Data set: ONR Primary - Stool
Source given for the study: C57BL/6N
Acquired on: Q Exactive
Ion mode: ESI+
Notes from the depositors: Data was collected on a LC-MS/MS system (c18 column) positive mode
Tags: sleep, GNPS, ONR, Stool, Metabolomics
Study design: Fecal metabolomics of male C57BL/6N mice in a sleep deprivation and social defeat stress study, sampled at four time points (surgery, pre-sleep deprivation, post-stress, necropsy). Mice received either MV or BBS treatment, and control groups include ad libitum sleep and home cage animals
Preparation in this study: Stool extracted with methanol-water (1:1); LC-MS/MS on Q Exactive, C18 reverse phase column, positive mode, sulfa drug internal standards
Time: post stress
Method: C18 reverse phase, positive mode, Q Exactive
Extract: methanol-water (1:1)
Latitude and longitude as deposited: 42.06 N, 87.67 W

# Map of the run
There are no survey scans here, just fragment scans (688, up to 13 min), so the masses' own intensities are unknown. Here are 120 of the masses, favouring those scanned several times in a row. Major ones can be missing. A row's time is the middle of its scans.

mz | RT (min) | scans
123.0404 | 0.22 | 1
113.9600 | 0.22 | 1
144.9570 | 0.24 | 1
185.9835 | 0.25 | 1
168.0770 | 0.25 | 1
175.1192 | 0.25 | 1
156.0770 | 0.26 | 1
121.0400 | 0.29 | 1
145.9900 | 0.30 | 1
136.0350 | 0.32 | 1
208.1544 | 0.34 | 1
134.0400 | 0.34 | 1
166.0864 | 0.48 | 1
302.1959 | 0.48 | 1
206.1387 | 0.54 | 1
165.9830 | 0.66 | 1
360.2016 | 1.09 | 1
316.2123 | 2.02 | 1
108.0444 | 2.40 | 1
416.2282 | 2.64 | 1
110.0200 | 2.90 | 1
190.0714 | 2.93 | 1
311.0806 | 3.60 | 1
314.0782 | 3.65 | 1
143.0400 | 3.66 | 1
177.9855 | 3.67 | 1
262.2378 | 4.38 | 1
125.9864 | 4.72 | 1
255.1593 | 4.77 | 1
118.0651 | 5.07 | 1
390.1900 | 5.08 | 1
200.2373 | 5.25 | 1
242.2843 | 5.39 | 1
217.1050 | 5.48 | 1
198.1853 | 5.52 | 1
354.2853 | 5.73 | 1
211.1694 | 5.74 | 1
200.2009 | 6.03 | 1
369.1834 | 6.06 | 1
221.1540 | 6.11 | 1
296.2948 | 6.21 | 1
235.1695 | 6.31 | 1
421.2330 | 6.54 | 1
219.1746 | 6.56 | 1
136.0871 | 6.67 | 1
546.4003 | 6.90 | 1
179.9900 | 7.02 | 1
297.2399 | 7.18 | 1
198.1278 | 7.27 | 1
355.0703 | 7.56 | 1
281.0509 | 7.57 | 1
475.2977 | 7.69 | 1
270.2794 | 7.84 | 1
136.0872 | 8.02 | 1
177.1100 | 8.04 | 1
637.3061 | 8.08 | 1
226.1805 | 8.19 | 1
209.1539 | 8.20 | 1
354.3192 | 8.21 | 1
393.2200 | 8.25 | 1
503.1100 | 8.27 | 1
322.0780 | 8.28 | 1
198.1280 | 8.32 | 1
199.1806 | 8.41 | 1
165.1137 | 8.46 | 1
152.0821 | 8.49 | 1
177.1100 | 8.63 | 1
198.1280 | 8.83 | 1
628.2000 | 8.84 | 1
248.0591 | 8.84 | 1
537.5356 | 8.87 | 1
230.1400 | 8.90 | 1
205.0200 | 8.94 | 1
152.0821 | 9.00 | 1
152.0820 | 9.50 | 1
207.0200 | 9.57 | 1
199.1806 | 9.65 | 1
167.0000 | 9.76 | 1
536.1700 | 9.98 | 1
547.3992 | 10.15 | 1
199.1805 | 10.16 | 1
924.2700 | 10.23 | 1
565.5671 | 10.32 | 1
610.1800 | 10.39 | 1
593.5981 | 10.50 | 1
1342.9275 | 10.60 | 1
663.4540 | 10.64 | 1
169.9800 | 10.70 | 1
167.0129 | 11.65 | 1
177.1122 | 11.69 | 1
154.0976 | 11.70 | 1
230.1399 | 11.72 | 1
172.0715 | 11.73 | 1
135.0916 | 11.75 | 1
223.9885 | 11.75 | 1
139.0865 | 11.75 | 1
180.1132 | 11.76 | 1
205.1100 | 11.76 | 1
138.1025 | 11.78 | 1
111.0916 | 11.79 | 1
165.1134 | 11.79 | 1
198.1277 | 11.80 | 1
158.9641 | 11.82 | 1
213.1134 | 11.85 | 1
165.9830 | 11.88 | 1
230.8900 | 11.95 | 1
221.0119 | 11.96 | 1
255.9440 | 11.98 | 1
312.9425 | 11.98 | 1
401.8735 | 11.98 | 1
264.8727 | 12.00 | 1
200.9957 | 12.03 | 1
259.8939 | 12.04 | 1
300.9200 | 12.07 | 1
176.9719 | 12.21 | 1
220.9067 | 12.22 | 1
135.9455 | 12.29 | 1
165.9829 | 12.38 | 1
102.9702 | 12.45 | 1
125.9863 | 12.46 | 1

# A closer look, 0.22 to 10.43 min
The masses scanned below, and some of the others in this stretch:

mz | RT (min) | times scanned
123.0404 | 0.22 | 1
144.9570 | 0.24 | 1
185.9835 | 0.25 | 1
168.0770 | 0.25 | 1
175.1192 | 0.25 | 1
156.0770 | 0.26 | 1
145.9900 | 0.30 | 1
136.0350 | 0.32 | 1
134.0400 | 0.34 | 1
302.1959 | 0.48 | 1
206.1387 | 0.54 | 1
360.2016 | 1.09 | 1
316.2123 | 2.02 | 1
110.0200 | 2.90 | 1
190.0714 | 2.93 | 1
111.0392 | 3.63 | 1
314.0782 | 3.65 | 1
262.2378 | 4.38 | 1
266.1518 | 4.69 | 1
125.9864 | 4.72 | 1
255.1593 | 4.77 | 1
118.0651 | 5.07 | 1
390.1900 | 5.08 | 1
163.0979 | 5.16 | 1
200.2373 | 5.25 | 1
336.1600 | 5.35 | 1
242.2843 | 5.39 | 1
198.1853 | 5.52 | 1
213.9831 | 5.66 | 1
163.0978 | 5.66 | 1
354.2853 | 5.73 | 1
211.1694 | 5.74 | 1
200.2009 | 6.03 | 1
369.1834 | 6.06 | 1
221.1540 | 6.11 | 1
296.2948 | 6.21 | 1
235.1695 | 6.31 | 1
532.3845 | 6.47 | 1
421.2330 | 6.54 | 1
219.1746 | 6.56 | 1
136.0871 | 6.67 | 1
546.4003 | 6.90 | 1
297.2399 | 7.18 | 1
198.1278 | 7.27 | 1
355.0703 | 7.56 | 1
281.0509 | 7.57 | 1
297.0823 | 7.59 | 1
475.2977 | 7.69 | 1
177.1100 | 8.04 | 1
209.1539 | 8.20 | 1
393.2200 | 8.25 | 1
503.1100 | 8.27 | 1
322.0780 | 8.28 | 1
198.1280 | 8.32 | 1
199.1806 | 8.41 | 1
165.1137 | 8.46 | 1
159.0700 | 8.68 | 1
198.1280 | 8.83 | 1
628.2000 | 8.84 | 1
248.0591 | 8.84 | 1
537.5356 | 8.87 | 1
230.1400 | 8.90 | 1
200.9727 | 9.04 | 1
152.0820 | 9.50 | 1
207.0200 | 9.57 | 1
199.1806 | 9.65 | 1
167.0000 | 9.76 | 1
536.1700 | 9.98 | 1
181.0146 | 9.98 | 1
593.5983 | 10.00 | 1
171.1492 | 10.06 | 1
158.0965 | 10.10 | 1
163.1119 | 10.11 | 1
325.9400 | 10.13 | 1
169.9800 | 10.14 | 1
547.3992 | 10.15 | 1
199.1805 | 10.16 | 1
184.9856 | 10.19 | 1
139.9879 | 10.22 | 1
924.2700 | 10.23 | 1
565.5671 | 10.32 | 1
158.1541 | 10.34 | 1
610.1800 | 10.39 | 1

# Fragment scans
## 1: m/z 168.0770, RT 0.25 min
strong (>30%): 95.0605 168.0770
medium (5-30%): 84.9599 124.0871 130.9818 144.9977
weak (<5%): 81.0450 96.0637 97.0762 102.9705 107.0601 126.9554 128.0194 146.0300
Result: [M+H]+ of C7H9N3O2, probably Spinacine, O=C(O)C1Cc2[nH]cnc2CN1. (p = 0.84).
Peak assignments: m/z 95.0605 C5H7N2+ (loss of C2H3NO2) | m/z 124.0871 C6H10N3+ (loss of CO2) | m/z 168.0770 C7H10N3O2+ precursor
Candidates for C7H9N3O2 [M+H]+, with the chance of each: Spinacine, O=C(O)C1Cc2[nH]cnc2CN1 84% | other 16%

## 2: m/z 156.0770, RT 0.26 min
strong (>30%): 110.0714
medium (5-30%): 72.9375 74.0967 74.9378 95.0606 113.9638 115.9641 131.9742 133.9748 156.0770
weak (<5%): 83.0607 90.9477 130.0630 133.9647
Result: [M+H]+ of C6H9N3O2; probably histidine, NC(Cc1c[nH]cn1)C(=O)O or a near isomer. (p = 0.79).
Peak assignments: m/z 95.0606 C5H7N2+ (loss of CH3NO2) | m/z 110.0714 C5H8N3+ (loss of CH2O2) | m/z 156.0770 C6H10N3O2+ precursor
Candidates for C6H9N3O2 [M+H]+, with the chance of each: histidine, NC(Cc1c[nH]cn1)C(=O)O 44% | other 56%

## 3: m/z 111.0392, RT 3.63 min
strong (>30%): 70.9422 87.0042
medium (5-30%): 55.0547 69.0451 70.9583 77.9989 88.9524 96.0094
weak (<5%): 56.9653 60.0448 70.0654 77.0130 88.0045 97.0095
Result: Formula: undetermined. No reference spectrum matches.

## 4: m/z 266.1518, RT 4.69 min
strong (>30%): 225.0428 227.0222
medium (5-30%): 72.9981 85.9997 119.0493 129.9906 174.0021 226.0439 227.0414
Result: Likely siloxane background ion. (p = 0.95)

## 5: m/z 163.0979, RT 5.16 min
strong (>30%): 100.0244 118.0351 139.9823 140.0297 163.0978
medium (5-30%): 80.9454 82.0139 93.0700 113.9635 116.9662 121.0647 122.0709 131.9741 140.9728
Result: Ion formula probably C8H11N4+. This spectrum alone may not be enough to confirm it. Some main peaks are unassigned, so the spectrum may be mixed.

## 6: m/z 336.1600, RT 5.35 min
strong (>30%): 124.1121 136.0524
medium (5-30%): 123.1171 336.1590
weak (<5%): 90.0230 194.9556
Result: Ion formula probably C15H27ClNO5+. (p = 0.50).
Peak assignments: m/z 123.1171 C9H15+ | m/z 124.1121 C8H14N+ | m/z 136.0524 C5H11ClNO+ | m/z 336.1590 C15H27ClNO5+ precursor

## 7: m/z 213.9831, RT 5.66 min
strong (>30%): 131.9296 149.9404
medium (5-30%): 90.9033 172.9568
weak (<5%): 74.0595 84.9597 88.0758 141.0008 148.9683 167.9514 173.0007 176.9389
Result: Likely inorganic or metal-containing ion. (p = 0.80)

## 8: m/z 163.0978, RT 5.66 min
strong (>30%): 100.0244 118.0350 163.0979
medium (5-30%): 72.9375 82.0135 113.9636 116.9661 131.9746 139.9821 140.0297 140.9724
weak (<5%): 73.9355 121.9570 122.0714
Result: Ion formula probably C8H11N4+. This spectrum alone may not be enough to confirm it. Some main peaks are unassigned, so the spectrum may be mixed.

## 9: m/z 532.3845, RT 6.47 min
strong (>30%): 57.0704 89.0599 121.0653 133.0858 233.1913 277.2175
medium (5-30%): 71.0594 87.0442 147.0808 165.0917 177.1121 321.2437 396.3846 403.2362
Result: [M+NH4]+ of C28H50O8, probably CC(C)(C)CC(C)(C)c1ccc(OCCOCCOCCOCCOCCOCCOCCO)cc1. (p = 0.78).
Peak assignments: m/z 57.0704 C4H9+ | m/z 87.0442 C4H7O2+ | m/z 121.0653 C8H9O+ | m/z 147.0808 C10H11O+ | m/z 165.0917 C10H13O2+ | m/z 233.1913 C16H25O+ | m/z 277.2175 C18H29O2+ | m/z 396.3846 C25H50NO2+
Candidates for C28H50O8 [M+NH4]+, with the chance of each: CC(C)(C)CC(C)(C)c1ccc(OCCOCCOCCOCCOCCOCCOCCO)cc1 78% | other 22%

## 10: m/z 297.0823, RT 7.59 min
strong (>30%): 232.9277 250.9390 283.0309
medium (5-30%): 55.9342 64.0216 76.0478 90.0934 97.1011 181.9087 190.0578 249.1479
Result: Likely metal adduct ion. A better scan would help confirm this. (p = 0.78)

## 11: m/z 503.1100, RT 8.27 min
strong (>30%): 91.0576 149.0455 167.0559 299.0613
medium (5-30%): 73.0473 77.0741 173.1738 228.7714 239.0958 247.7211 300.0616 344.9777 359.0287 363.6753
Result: Likely siloxane background ion. (p = 0.95)

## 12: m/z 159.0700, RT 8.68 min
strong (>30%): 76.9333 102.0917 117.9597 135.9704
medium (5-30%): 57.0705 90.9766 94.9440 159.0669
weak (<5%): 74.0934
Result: Likely inorganic or metal-containing ion. (p = 0.80)

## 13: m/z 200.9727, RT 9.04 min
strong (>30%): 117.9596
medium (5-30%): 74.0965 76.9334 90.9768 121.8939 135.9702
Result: Likely inorganic or metal-containing ion. (p = 0.80)

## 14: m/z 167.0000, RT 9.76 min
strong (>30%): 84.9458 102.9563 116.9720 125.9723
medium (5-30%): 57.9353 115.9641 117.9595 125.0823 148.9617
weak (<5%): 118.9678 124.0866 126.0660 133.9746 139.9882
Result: Likely inorganic or metal-containing ion. (p = 0.80)

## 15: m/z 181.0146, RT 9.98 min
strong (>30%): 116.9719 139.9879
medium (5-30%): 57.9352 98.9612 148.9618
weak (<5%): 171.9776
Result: Likely inorganic or metal-containing ion. (p = 0.80)

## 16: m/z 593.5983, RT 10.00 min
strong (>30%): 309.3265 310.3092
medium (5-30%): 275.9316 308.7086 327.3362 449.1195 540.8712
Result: [M+H]+ of C38H76N2O2; probably CCCCCCCCCCCCCCCCCC(=O)NCCNC(=O)CCCCCCCCCCCCCCCCC or a near isomer. (p = 0.74).
Peak assignments: m/z 309.3265 C20H41N2+ | m/z 310.3092 C20H40NO+ | m/z 327.3362 C20H43N2O+

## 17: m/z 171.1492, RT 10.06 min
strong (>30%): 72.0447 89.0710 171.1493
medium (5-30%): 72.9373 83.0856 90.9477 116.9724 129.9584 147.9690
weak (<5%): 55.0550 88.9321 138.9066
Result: Tentatively 3-Cyclohexyl-1,1-dimethylurea, CN(C)C(=O)NC1CCCCC1 (C9H18N2O, [M+H]+). (p = 0.59).
Peak assignments: m/z 72.0447 C3H6NO+ (loss of C6H13N) | m/z 83.0856 C6H11+ (loss of C3H8N2O) | m/z 89.0710 C3H9N2O+ (loss of C6H10) | m/z 171.1493 C9H19N2O+ precursor
Candidates for C9H18N2O [M+H]+, with the chance of each: 3-Cyclohexyl-1,1-dimethylurea, CN(C)C(=O)NC1CCCCC1 59% | other 41%

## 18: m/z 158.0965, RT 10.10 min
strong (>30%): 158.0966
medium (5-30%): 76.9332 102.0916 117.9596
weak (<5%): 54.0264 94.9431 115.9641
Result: Likely inorganic or metal-containing ion. A better scan would help confirm this. (p = 0.77)

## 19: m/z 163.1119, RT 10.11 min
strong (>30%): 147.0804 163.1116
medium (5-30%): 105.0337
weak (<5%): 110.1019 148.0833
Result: Ion C11H15O+, likely [M+H]+ of C11H14O; structure open. (p = 0.85).
Peak assignments: m/z 105.0337 C7H5O+ (loss of C4H10) | m/z 147.0804 C10H11O+ (loss of CH4) | m/z 163.1116 C11H15O+ precursor
Candidates for C11H14O [M+H]+, with the chance of each: 1-methoxy-2-methyl-3-(prop-1-en-2-yl)benzene, C=C(C)c1cccc(OC)c1C 6% | 8,9-Dehydrothymol methyl ether, C=C(C)c1ccc(C)cc1OC 4% | Cc1cc(O)cc2c1CC(C)C2 (in silico) 3% | other 87%

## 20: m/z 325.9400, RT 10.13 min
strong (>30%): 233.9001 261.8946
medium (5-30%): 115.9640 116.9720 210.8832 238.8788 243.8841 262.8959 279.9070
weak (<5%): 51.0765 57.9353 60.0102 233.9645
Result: Likely inorganic or metal-containing ion. (p = 0.80)

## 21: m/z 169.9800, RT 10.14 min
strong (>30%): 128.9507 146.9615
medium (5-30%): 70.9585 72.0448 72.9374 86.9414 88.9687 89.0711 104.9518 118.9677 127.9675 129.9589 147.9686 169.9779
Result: Likely inorganic or metal-containing ion. (p = 0.80)

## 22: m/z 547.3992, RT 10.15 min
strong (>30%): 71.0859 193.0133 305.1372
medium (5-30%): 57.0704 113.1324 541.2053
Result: Ion C33H55O6+, likely [M+H]+ of C33H54O6; structure open. (p = 1.00).
Peak assignments: m/z 57.0704 C4H9+ | m/z 71.0859 C5H11+ | m/z 113.1324 C8H17+ | m/z 193.0133 C9H5O5+ | m/z 305.1372 C17H21O5+

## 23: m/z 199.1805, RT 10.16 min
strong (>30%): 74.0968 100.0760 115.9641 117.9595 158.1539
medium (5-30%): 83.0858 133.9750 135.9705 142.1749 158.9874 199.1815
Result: Ion formula probably C11H23N2O+. (p = 0.77). Class: Organic carbonic acids and derivatives.
Peak assignments: m/z 74.0968 C4H12N+ | m/z 83.0858 C6H11+ | m/z 100.0760 C5H10NO+ (loss of C6H13N) | m/z 158.1539 C9H20NO+ (loss of C2H3N) | m/z 199.1815 C11H23N2O+ precursor

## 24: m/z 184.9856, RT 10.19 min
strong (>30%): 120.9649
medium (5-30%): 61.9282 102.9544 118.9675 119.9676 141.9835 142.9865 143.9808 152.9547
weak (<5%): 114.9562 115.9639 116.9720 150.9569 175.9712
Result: Likely inorganic or metal-containing ion. (p = 0.80)

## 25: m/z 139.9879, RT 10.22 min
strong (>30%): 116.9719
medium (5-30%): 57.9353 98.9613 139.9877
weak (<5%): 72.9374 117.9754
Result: Likely inorganic or metal-containing ion. (p = 0.80)

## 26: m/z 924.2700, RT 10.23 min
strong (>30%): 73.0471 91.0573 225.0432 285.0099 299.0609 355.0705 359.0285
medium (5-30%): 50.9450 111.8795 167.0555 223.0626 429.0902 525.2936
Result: Likely siloxane background ion. (p = 0.95)

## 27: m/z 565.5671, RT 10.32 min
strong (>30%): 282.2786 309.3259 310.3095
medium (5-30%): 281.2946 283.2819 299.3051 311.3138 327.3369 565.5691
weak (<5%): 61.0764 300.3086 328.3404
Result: [M+H]+ of C36H72N2O2; probably N-[2-(hexadecanoylamino)ethyl]octadecanamide, CCCCCCCCCCCCCCCCCC(=O)NCCNC(=O)CCCCCCCCCCCCCCC or a near isomer. (p = 0.73).
Peak assignments: m/z 281.2946 C18H37N2+ | m/z 282.2786 C18H36NO+ | m/z 299.3051 C18H39N2O+ | m/z 309.3259 C20H41N2+ | m/z 310.3095 C20H40NO+ | m/z 327.3369 C20H43N2O+ | m/z 565.5691 C36H73N2O2+ precursor

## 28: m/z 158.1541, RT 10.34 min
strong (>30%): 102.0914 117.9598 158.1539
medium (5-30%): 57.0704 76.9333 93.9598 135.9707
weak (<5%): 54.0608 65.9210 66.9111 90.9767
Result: Ion C9H20NO+, likely [M+H]+ of C9H19NO; structure open.

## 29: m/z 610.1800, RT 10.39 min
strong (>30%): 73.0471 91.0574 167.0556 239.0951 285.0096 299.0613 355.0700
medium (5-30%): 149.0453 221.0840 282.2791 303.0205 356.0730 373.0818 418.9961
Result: Likely siloxane background ion. (p = 0.95)

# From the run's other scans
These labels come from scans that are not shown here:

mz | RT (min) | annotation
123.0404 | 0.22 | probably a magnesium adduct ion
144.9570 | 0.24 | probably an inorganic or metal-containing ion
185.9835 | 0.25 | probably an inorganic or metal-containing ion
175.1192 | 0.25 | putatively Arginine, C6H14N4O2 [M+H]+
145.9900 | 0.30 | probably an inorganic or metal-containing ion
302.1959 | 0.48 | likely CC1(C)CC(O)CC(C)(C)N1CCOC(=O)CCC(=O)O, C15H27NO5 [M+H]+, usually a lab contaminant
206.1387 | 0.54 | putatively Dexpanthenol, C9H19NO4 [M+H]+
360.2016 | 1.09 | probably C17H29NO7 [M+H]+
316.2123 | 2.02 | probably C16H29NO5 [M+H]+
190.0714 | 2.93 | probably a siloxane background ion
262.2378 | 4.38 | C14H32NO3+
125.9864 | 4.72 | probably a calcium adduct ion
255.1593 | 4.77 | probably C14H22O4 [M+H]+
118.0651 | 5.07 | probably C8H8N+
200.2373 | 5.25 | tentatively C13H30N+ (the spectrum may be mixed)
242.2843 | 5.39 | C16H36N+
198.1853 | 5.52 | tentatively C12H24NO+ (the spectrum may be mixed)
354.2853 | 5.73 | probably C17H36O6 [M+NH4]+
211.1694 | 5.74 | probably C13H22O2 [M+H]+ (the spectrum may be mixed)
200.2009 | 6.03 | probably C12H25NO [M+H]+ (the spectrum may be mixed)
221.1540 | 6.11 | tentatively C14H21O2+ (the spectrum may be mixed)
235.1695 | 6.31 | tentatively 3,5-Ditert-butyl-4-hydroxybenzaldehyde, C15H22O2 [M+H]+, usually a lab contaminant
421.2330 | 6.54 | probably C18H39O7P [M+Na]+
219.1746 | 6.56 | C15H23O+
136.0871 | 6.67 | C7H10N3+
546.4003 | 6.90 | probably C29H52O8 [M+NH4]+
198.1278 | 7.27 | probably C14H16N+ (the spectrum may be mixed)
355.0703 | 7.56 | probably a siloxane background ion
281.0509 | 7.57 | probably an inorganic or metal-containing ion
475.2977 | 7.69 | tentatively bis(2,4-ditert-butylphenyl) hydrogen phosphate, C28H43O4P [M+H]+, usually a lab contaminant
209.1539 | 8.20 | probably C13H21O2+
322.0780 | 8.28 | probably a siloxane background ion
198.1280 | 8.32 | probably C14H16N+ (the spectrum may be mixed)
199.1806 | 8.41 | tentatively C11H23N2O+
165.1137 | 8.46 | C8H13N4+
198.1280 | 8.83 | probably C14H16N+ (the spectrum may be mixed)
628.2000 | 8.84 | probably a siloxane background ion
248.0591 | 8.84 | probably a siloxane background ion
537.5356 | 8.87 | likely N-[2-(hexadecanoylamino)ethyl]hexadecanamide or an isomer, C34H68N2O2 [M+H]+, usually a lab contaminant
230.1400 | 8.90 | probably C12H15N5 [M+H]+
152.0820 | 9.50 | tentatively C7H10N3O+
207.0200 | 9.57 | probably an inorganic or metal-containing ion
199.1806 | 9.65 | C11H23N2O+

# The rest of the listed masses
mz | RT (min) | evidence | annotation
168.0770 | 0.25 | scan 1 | likely Spinacine, C7H9N3O2 [M+H]+
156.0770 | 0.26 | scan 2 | likely histidine or an isomer, C6H9N3O2 [M+H]+
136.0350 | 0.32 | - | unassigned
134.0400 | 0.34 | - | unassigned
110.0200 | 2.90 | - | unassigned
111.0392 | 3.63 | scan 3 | unassigned
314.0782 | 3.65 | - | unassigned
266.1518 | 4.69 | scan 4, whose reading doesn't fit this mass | unassigned
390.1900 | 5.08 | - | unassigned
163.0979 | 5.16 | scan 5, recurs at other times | tentatively C8H11N4+ (the spectrum may be mixed) (perhaps background, or a peak's tail)
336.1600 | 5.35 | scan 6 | tentatively C15H27ClNO5+
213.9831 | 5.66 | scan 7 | probably an inorganic or metal-containing ion
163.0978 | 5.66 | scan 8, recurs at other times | tentatively C8H11N4+ (the spectrum may be mixed) (perhaps background, or a peak's tail)
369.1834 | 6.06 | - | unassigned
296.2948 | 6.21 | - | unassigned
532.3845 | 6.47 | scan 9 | likely CC(C)(C)CC(C)(C)c1ccc(OCCOCCOCCOCCOCCOCCOCCO)cc1, C28H50O8 [M+NH4]+, usually a lab contaminant
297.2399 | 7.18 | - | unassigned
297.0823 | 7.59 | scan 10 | probably a metal adduct ion
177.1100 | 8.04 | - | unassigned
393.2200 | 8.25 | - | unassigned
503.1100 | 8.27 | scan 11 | probably a siloxane background ion
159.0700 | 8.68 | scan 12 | probably an inorganic or metal-containing ion
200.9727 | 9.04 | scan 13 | probably an inorganic or metal-containing ion
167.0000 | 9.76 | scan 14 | probably an inorganic or metal-containing ion
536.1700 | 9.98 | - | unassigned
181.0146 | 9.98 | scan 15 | probably an inorganic or metal-containing ion
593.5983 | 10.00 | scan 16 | likely CCCCCCCCCCCCCCCCCC(=O)NCCNC(=O)CCCCCCCCCCCCCCCCC or an isomer, C38H76N2O2 [M+H]+, usually a lab contaminant
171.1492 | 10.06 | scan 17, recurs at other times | tentatively 3-Cyclohexyl-1,1-dimethylurea, C9H18N2O [M+H]+ (perhaps background, or a peak's tail)
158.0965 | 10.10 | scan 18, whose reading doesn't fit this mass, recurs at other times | unassigned (perhaps background, or a peak's tail)
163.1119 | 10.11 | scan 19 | probably C11H14O [M+H]+
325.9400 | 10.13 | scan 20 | probably an inorganic or metal-containing ion
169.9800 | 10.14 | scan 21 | probably an inorganic or metal-containing ion
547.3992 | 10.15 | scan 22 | probably C33H54O6 [M+H]+
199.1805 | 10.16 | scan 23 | tentatively C11H23N2O+
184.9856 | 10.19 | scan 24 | probably an inorganic or metal-containing ion
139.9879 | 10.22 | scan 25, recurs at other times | probably an inorganic or metal-containing ion (perhaps background, or a peak's tail)
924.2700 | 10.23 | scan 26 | probably a siloxane background ion
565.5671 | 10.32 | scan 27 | likely N-[2-(hexadecanoylamino)ethyl]octadecanamide or an isomer, C36H72N2O2 [M+H]+, usually a lab contaminant
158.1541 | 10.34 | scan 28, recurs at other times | probably C9H19NO [M+H]+ (perhaps background, or a peak's tail)
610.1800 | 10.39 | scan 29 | probably a siloxane background ion